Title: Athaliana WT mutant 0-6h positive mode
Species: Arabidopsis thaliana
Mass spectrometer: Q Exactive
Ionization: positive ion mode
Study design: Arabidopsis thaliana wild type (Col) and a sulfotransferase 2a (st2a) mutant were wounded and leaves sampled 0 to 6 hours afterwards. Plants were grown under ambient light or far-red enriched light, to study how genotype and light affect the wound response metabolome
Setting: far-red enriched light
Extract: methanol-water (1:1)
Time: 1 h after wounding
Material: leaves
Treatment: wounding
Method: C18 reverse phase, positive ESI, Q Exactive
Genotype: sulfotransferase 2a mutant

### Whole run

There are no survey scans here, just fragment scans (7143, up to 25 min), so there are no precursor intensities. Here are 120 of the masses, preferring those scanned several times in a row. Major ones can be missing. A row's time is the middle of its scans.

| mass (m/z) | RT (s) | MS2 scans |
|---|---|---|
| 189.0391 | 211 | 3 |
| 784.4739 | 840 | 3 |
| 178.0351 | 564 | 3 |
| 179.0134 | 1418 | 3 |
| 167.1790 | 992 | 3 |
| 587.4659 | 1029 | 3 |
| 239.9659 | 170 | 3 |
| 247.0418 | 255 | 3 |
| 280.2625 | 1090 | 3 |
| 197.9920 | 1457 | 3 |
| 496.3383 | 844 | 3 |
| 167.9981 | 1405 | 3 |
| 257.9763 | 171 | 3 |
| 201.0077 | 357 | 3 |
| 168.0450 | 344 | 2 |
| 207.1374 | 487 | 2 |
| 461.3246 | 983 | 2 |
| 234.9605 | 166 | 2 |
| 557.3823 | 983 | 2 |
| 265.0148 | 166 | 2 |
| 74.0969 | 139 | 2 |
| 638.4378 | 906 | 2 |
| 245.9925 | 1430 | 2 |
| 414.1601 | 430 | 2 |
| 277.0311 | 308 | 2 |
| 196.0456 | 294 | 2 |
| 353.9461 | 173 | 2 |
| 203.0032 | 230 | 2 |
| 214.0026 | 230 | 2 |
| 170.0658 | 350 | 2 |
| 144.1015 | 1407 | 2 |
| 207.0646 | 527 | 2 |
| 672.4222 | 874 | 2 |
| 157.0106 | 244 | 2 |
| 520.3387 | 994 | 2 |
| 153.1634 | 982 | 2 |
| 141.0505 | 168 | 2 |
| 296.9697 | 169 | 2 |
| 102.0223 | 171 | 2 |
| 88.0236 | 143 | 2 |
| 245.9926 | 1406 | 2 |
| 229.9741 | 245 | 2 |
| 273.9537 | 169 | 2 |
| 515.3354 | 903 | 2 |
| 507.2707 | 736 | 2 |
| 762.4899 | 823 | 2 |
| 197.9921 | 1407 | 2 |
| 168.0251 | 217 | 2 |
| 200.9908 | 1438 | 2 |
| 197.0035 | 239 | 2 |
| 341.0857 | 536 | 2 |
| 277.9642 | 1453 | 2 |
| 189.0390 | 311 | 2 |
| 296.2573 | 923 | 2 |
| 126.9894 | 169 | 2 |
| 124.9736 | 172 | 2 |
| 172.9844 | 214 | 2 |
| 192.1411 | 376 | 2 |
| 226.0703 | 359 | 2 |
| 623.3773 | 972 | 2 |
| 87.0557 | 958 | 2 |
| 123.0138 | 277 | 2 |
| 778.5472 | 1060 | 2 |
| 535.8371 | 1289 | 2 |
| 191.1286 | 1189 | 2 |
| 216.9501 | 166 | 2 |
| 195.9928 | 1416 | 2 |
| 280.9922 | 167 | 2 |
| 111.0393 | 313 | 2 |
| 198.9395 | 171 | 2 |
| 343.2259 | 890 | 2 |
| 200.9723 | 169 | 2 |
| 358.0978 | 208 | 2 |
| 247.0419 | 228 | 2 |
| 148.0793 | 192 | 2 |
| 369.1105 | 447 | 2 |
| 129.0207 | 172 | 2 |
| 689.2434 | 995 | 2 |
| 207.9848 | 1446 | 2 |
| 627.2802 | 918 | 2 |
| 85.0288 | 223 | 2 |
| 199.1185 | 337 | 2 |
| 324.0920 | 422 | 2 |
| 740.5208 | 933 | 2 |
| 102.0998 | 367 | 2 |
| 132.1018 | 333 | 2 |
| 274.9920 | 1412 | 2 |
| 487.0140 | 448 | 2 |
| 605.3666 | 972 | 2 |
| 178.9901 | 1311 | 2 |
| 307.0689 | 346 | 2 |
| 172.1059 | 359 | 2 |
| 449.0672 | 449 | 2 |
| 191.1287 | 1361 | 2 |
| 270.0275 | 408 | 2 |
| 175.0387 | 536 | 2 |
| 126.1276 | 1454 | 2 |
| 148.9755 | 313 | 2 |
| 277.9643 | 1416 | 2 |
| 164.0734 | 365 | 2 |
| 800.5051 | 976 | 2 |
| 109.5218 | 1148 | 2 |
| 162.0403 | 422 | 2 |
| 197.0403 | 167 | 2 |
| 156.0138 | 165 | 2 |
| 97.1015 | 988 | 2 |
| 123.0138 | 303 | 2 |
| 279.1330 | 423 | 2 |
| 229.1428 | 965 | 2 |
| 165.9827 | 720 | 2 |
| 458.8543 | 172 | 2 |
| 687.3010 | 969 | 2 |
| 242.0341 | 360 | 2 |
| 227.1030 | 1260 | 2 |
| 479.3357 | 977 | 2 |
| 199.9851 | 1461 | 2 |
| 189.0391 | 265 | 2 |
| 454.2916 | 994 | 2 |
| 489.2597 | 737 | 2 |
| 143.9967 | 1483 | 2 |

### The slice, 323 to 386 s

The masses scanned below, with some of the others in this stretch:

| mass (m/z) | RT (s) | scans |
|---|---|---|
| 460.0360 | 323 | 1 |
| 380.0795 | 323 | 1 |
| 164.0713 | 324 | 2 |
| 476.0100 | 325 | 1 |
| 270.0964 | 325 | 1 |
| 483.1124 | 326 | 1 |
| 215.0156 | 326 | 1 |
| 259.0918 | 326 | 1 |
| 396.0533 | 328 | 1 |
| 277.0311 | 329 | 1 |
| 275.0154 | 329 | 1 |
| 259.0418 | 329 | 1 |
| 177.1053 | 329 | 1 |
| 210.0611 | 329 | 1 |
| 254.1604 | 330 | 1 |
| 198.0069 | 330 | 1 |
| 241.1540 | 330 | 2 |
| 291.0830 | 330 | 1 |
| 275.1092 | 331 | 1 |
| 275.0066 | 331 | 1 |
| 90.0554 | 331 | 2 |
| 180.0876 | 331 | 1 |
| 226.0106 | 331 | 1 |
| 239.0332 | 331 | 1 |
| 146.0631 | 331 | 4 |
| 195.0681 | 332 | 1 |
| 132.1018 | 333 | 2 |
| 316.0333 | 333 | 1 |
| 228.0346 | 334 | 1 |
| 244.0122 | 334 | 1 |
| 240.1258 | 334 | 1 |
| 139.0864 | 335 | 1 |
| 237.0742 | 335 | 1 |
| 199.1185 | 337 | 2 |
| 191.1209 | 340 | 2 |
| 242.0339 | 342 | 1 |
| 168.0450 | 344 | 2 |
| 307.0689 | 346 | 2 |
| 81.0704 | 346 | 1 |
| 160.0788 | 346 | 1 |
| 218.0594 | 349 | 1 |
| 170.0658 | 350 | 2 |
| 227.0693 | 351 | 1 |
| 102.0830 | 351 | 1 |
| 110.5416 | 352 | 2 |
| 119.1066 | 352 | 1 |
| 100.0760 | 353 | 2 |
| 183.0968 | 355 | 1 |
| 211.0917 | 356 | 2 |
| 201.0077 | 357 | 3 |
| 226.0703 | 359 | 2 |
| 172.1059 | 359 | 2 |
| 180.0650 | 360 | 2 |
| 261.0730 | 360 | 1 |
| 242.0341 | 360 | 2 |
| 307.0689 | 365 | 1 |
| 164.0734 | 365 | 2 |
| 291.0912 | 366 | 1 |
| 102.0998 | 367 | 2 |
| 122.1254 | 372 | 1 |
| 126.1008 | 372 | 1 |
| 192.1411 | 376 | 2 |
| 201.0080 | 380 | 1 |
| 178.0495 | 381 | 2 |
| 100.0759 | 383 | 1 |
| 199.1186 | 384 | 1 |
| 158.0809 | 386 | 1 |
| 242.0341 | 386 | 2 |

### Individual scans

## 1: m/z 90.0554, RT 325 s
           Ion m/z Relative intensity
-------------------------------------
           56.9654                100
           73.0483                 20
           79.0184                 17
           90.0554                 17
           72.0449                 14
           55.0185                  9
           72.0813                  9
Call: Likely formula C3H7NO2 ([M+H]+, ion C3H8NO2+). Much of the strong signal is not assigned to this ion.

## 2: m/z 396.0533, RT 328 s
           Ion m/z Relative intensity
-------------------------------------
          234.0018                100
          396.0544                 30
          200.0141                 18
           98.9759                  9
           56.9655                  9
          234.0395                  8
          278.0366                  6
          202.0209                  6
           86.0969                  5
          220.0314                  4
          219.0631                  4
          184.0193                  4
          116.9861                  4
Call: Likely formula C12H23NO7S2 ([M+K]+, ion C12H23KNO7S2+). This ion alone may not settle the call. (p = 0.81).
Fragment ions:
m/z 86.0969 C5H12N+
m/z 98.9759 H3O4S+
m/z 184.0193 C6H11KNOS+
m/z 200.0141 C6H11KNO2S+
m/z 219.0631 C7H16KO5+
m/z 234.0395 C7H17KNOS2+
m/z 278.0366 C6H16NO7S2+
m/z 396.0544 C12H23KNO7S2+ (precursor)

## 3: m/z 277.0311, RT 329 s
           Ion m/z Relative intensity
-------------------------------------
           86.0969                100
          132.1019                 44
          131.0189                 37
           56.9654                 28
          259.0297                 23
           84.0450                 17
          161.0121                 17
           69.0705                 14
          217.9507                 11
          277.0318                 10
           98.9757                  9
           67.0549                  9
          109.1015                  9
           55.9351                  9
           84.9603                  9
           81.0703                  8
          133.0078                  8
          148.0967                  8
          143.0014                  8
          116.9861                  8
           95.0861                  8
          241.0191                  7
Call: Small ions: 69.0705 C5H9+, 67.0549 C5H7+. No formula scored well. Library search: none.

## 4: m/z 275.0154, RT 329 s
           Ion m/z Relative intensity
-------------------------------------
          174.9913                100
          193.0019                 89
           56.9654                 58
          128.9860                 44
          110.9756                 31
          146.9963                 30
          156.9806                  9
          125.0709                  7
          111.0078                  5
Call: Reads as calcium adduct ion (CaC4H13NO10+). (p = 0.76)

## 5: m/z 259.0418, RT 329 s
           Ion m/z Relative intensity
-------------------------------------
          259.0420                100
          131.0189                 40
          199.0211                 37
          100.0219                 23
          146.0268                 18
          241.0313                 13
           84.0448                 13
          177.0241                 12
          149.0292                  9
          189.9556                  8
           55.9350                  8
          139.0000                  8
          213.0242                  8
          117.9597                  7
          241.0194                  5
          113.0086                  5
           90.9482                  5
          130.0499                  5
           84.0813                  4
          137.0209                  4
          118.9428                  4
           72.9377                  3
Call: Likely formula C8H12O8 ([M+Na]+, ion C8H12NaO8+).

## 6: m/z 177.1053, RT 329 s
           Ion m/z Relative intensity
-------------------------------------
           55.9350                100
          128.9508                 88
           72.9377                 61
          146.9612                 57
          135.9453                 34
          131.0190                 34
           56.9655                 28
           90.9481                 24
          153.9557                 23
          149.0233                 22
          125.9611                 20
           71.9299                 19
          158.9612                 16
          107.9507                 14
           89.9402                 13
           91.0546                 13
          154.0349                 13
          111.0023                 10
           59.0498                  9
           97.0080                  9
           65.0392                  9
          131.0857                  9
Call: Ion formula probably C7H17N2OS+. This ion alone may not settle the call. Much of the strong signal is not assigned to this ion.

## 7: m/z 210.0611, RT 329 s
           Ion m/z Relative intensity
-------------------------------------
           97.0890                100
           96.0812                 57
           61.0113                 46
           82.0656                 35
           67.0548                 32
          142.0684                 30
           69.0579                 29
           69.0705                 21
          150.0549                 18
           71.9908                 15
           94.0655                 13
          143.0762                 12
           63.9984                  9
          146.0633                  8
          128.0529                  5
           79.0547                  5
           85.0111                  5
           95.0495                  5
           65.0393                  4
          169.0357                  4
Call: Ion formula probably C6H12NO7+. A better scan would help confirm this.

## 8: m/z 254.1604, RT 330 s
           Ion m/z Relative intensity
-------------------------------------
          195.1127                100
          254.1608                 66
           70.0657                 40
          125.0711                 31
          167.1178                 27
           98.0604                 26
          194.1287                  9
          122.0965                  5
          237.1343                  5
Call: [M+H]+ of C11H19N5O2; a weak lead is Verpacamide A, NC(N)=NCCCC1NC(=O)C2CCCN2C1=O or something close to it. (p = 0.51). Class: Carboxylic acids and derivatives.
Structure candidates for C11H19N5O2 [M+H]+, most likely first:
Verpacamide A, NC(N)=NCCCC1NC(=O)C2CCCN2C1=O (0.39)
not listed (0.61)
Fragment ions:
m/z 70.0657 C4H8N+
m/z 98.0604 C5H8NO+
m/z 122.0965 C8H12N+
m/z 125.0711 C6H9N2O+
m/z 167.1178 C9H15N2O+ (C2H5N3O lost)
m/z 194.1287 C10H16N3O+ (CH4N2O lost)
m/z 195.1127 C10H15N2O2+ (CH5N3 lost)
m/z 254.1608 C11H20N5O2+ (precursor)

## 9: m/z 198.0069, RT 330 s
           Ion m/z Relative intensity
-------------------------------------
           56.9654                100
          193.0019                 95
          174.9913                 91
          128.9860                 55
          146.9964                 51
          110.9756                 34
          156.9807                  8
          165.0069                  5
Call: Reads as calcium adduct ion (CaC6H8NO4+). (p = 0.94)

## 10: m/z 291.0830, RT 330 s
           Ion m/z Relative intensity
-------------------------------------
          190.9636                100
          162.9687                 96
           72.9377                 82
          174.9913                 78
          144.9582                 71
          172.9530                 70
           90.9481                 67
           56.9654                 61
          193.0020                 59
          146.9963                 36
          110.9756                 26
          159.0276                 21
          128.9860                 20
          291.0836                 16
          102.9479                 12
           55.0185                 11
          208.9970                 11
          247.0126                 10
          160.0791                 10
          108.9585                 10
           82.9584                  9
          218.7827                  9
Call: Reads as calcium adduct ion (CaC7H20N2O6Na+). (p = 0.57)

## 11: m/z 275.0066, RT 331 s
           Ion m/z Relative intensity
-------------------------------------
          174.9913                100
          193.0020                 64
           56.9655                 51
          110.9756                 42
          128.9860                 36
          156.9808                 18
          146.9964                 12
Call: Reads as metal adduct ion. (p = 0.89)

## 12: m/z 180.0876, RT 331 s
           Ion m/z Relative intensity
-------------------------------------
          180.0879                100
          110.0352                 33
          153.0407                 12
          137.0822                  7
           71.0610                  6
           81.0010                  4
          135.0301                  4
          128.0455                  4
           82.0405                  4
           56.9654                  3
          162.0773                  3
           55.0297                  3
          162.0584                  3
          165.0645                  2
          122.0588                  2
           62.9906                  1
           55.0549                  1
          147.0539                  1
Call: [M+H]+ of C7H9N5O; a weak lead is CN(C)c1nc2nc[nH]c2c(=O)[nH]1 or something close to it. (p = 0.51). Class: Imidazopyrimidines.
Structure candidates for C7H9N5O [M+H]+, most likely first:
CN(C)c1nc2nc[nH]c2c(=O)[nH]1 (0.38)
not listed (0.62)
Fragment ions:
m/z 55.0297 C2H3N2+
m/z 55.0549 C4H7+
m/z 71.0610 C3H7N2+
m/z 82.0405 C3H4N3+ (C4H6N2O lost)
m/z 110.0352 C4H4N3O+ (C3H6N2 lost)
m/z 135.0301 C5H3N4O+ (C2H7N lost)
m/z 137.0822 C6H9N4+ (HNCO lost)
m/z 162.0773 C7H8N5+ (H2O lost)
m/z 180.0879 C7H10N5O+ (precursor)

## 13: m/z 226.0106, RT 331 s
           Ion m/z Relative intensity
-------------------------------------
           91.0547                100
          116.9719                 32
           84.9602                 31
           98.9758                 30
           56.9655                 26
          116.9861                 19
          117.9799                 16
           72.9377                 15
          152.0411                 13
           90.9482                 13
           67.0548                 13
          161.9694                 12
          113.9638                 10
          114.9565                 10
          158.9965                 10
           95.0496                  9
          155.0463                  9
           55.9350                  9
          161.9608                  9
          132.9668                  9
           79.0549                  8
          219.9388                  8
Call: Composition C7H9KNO5+; not identified further. This ion alone may not settle the call. Much of the strong signal is not assigned to this ion.

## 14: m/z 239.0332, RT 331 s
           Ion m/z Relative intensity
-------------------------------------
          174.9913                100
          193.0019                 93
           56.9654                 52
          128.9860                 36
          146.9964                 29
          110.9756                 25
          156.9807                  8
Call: Reads as calcium adduct ion (CaC8H11N2O4+). (p = 0.84)

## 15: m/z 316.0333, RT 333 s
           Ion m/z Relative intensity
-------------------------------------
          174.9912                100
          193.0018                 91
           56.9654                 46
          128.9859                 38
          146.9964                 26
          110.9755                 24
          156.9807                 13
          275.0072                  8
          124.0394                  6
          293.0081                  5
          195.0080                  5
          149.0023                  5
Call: Reads as calcium adduct ion (CaC10H14NO8+). (p = 0.78)

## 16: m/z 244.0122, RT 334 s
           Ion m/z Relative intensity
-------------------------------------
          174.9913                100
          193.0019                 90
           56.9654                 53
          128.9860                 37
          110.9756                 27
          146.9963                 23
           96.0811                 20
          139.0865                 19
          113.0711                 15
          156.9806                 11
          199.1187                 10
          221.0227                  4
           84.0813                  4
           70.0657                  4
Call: Reads as calcium adduct ion (CaC7H10NO6+). (p = 0.53)

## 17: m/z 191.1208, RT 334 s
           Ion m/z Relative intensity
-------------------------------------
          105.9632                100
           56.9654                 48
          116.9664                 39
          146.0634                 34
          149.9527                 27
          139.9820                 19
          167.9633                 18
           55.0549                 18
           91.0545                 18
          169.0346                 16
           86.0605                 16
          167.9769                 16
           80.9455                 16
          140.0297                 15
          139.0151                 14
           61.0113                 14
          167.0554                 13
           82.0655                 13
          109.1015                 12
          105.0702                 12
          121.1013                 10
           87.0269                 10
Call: Neutral losses: C2H7N to 146.0634. Small ions: 86.0605 C4H8NO+, 55.0549 C4H7+. No formula scored well. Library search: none.

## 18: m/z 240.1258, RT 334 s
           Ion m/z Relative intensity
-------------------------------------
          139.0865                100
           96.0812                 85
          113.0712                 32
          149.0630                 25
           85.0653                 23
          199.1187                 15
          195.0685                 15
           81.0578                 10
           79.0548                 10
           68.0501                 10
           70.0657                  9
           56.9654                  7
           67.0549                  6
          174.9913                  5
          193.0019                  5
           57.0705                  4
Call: Neutral losses: C2H7N to 195.0685, C3H9NO2 to 149.0630. Small ions: 96.0812 C6H10N+, 79.0548 C6H7+, 70.0657 C4H8N+, 68.0501 C4H6N+, 67.0549 C5H7+. No formula scored well. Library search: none.

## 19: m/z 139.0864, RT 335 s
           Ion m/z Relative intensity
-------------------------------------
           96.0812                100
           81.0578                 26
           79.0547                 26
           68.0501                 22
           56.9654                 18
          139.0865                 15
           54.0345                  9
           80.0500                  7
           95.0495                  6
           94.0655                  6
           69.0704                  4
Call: Likely formula C7H10N2O ([M+H]+, ion C7H11N2O+). (p = 0.76).
Fragment ions:
m/z 54.0345 C3H4N+ (C4H7NO lost)
m/z 68.0501 C4H6N+ (C3H5NO lost)
m/z 69.0704 C5H9+ (C2H2N2O lost)
m/z 79.0547 C6H7+ (CH4N2O lost)
m/z 80.0500 C5H6N+ (C2H5NO lost)
m/z 94.0655 C6H8N+ (CH3NO lost)
m/z 95.0495 C6H7O+ (CH4N2 lost)
m/z 96.0812 C6H10N+ (HNCO lost)
m/z 139.0865 C7H11N2O+ (precursor)

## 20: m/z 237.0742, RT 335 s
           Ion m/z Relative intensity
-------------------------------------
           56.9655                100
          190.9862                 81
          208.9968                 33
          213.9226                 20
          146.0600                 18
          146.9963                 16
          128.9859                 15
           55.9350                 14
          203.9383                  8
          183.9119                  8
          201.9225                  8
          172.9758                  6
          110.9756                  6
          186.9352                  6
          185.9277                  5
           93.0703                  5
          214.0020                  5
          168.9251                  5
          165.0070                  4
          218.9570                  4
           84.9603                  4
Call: Ion formula probably C8H14KN4O2+. This ion alone may not settle the call. Much of the strong signal is not assigned to this ion.

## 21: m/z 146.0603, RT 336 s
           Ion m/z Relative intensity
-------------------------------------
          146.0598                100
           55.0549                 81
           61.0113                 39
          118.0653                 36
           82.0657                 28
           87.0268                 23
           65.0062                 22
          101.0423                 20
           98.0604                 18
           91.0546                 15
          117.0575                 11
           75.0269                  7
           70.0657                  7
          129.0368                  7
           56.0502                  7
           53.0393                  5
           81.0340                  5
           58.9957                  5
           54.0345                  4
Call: Ion formula probably C9H8NO+.

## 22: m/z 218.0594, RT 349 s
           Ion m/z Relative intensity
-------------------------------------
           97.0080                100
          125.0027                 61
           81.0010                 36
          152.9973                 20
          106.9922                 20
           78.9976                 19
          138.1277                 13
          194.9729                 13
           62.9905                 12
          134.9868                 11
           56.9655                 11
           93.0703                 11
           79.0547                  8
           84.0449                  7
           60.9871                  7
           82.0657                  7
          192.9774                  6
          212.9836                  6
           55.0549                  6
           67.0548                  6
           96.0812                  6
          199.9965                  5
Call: Small ions: 96.0812 C6H10N+, 93.0703 C7H9+, 84.0449 C4H6NO+, 82.0657 C5H8N+, 79.0547 C6H7+, 67.0548 C5H7+, 55.0549 C4H7+. No formula scored well. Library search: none.

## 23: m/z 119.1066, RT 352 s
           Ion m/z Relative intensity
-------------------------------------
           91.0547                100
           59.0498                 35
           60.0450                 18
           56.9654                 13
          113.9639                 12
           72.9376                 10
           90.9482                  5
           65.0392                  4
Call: Ion formula probably C6H15O2+. Much of the strong signal is not assigned to this ion.

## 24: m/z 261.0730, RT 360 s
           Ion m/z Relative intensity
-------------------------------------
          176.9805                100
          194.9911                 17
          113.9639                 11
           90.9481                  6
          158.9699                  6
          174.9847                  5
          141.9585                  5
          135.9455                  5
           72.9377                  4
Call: Reads as inorganic or metal-containing ion. (p = 0.80)

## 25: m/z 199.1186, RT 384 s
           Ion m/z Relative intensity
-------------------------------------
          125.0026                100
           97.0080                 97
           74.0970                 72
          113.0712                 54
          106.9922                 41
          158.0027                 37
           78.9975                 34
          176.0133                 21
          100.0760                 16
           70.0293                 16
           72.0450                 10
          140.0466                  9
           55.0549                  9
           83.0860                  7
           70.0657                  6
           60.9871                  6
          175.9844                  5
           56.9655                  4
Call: Likely formula C8H14N4O2 ([M+H]+, ion C8H15N4O2+). Much of the strong signal is not assigned to this ion.

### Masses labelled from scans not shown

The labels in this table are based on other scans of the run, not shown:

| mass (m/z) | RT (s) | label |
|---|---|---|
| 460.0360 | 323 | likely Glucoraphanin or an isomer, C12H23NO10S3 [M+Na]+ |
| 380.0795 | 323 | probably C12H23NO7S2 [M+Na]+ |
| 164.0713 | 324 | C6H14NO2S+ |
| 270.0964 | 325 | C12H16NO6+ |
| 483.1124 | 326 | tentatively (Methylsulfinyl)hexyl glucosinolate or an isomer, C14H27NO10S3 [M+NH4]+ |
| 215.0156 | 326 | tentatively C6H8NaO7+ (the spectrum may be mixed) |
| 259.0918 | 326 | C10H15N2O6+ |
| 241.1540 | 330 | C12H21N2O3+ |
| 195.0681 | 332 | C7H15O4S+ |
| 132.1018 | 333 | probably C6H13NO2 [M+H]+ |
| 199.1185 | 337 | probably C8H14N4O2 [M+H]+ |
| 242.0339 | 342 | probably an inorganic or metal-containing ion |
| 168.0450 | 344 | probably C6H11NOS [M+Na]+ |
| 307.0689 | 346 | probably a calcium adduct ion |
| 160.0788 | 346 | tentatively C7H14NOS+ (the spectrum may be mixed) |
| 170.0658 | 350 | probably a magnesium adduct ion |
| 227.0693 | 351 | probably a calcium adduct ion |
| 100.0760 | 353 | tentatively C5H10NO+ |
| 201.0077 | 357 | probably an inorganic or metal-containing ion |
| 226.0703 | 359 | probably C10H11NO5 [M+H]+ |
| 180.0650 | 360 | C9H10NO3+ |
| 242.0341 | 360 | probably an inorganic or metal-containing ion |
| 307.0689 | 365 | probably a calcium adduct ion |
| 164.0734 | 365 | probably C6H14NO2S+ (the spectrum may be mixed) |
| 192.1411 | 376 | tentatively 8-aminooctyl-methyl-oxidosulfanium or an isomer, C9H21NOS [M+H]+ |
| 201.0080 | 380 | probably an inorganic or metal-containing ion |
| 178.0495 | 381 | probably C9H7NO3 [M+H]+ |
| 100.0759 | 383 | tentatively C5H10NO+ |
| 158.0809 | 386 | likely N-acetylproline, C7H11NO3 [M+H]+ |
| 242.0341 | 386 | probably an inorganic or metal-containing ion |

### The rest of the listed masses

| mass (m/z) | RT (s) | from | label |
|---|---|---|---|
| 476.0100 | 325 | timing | probably [M+K]+ of the molecule that gives 460.0360 (likely Glucoraphanin or an isomer) |
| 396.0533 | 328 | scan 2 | probably C12H23NO7S2 [M+K]+ |
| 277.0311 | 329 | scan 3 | unknown |
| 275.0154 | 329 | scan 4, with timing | probably [M+K]+ of the molecule that gives 259.0418 (C8H12O8) |
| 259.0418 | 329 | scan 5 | probably C8H12O8 [M+Na]+ |
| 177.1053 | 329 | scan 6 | tentatively C7H17N2OS+ (the spectrum may be mixed) |
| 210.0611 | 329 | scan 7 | tentatively C6H12NO7+ |
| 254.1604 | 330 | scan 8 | tentatively Verpacamide A or an isomer, C11H19N5O2 [M+H]+ |
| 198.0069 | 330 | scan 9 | probably a calcium adduct ion |
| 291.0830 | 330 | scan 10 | probably a calcium adduct ion |
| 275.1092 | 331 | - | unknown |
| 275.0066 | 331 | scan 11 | probably a metal adduct ion |
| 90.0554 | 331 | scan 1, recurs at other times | probably C3H7NO2 [M+H]+ (the spectrum may be mixed) (perhaps background, or a peak's tail) |
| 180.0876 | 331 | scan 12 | tentatively CN(C)c1nc2nc[nH]c2c(=O)[nH]1 or an isomer, C7H9N5O [M+H]+ |
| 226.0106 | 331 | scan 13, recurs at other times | probably C7H9KNO5+ (the spectrum may be mixed) (perhaps background, or a peak's tail) |
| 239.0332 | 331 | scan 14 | probably a calcium adduct ion |
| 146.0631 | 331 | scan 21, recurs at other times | tentatively C9H8NO+ (perhaps background, or a peak's tail) |
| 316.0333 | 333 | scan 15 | probably a calcium adduct ion |
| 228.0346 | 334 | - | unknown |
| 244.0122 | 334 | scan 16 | probably a calcium adduct ion |
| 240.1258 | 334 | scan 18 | unknown |
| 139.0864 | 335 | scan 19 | probably C7H10N2O [M+H]+ |
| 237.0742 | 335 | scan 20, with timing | probably [M+K]+ of the molecule that gives 199.1185 (C8H14N4O2) |
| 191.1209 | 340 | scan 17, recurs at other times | unknown (perhaps background, or a peak's tail) |
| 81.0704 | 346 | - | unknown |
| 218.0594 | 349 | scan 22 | unknown |
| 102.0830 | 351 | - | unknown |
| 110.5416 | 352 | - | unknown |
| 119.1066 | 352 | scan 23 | tentatively C6H15O2+ (the spectrum may be mixed) |
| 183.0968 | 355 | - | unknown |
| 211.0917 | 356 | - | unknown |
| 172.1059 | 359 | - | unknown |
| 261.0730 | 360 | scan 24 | probably an inorganic or metal-containing ion |
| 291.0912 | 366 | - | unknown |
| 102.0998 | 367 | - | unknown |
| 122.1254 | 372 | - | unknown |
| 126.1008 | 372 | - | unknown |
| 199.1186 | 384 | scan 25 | probably C8H14N4O2 [M+H]+ (the spectrum may be mixed) |

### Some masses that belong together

- At 323 s, 2 masses probably come from one molecule, likely Glucoraphanin or an isomer (C12H23NO10S3): 460.0360 [M+Na]+ and 476.0100 [M+K]+.
- At 329 s, 2 masses probably come from one molecule, C8H12O8: 259.0418 [M+Na]+ and 275.0154 [M+K]+.
- At 337 s, 2 masses probably come from one molecule, C8H14N4O2: 199.1185 [M+H]+ and 237.0742 [M+K]+.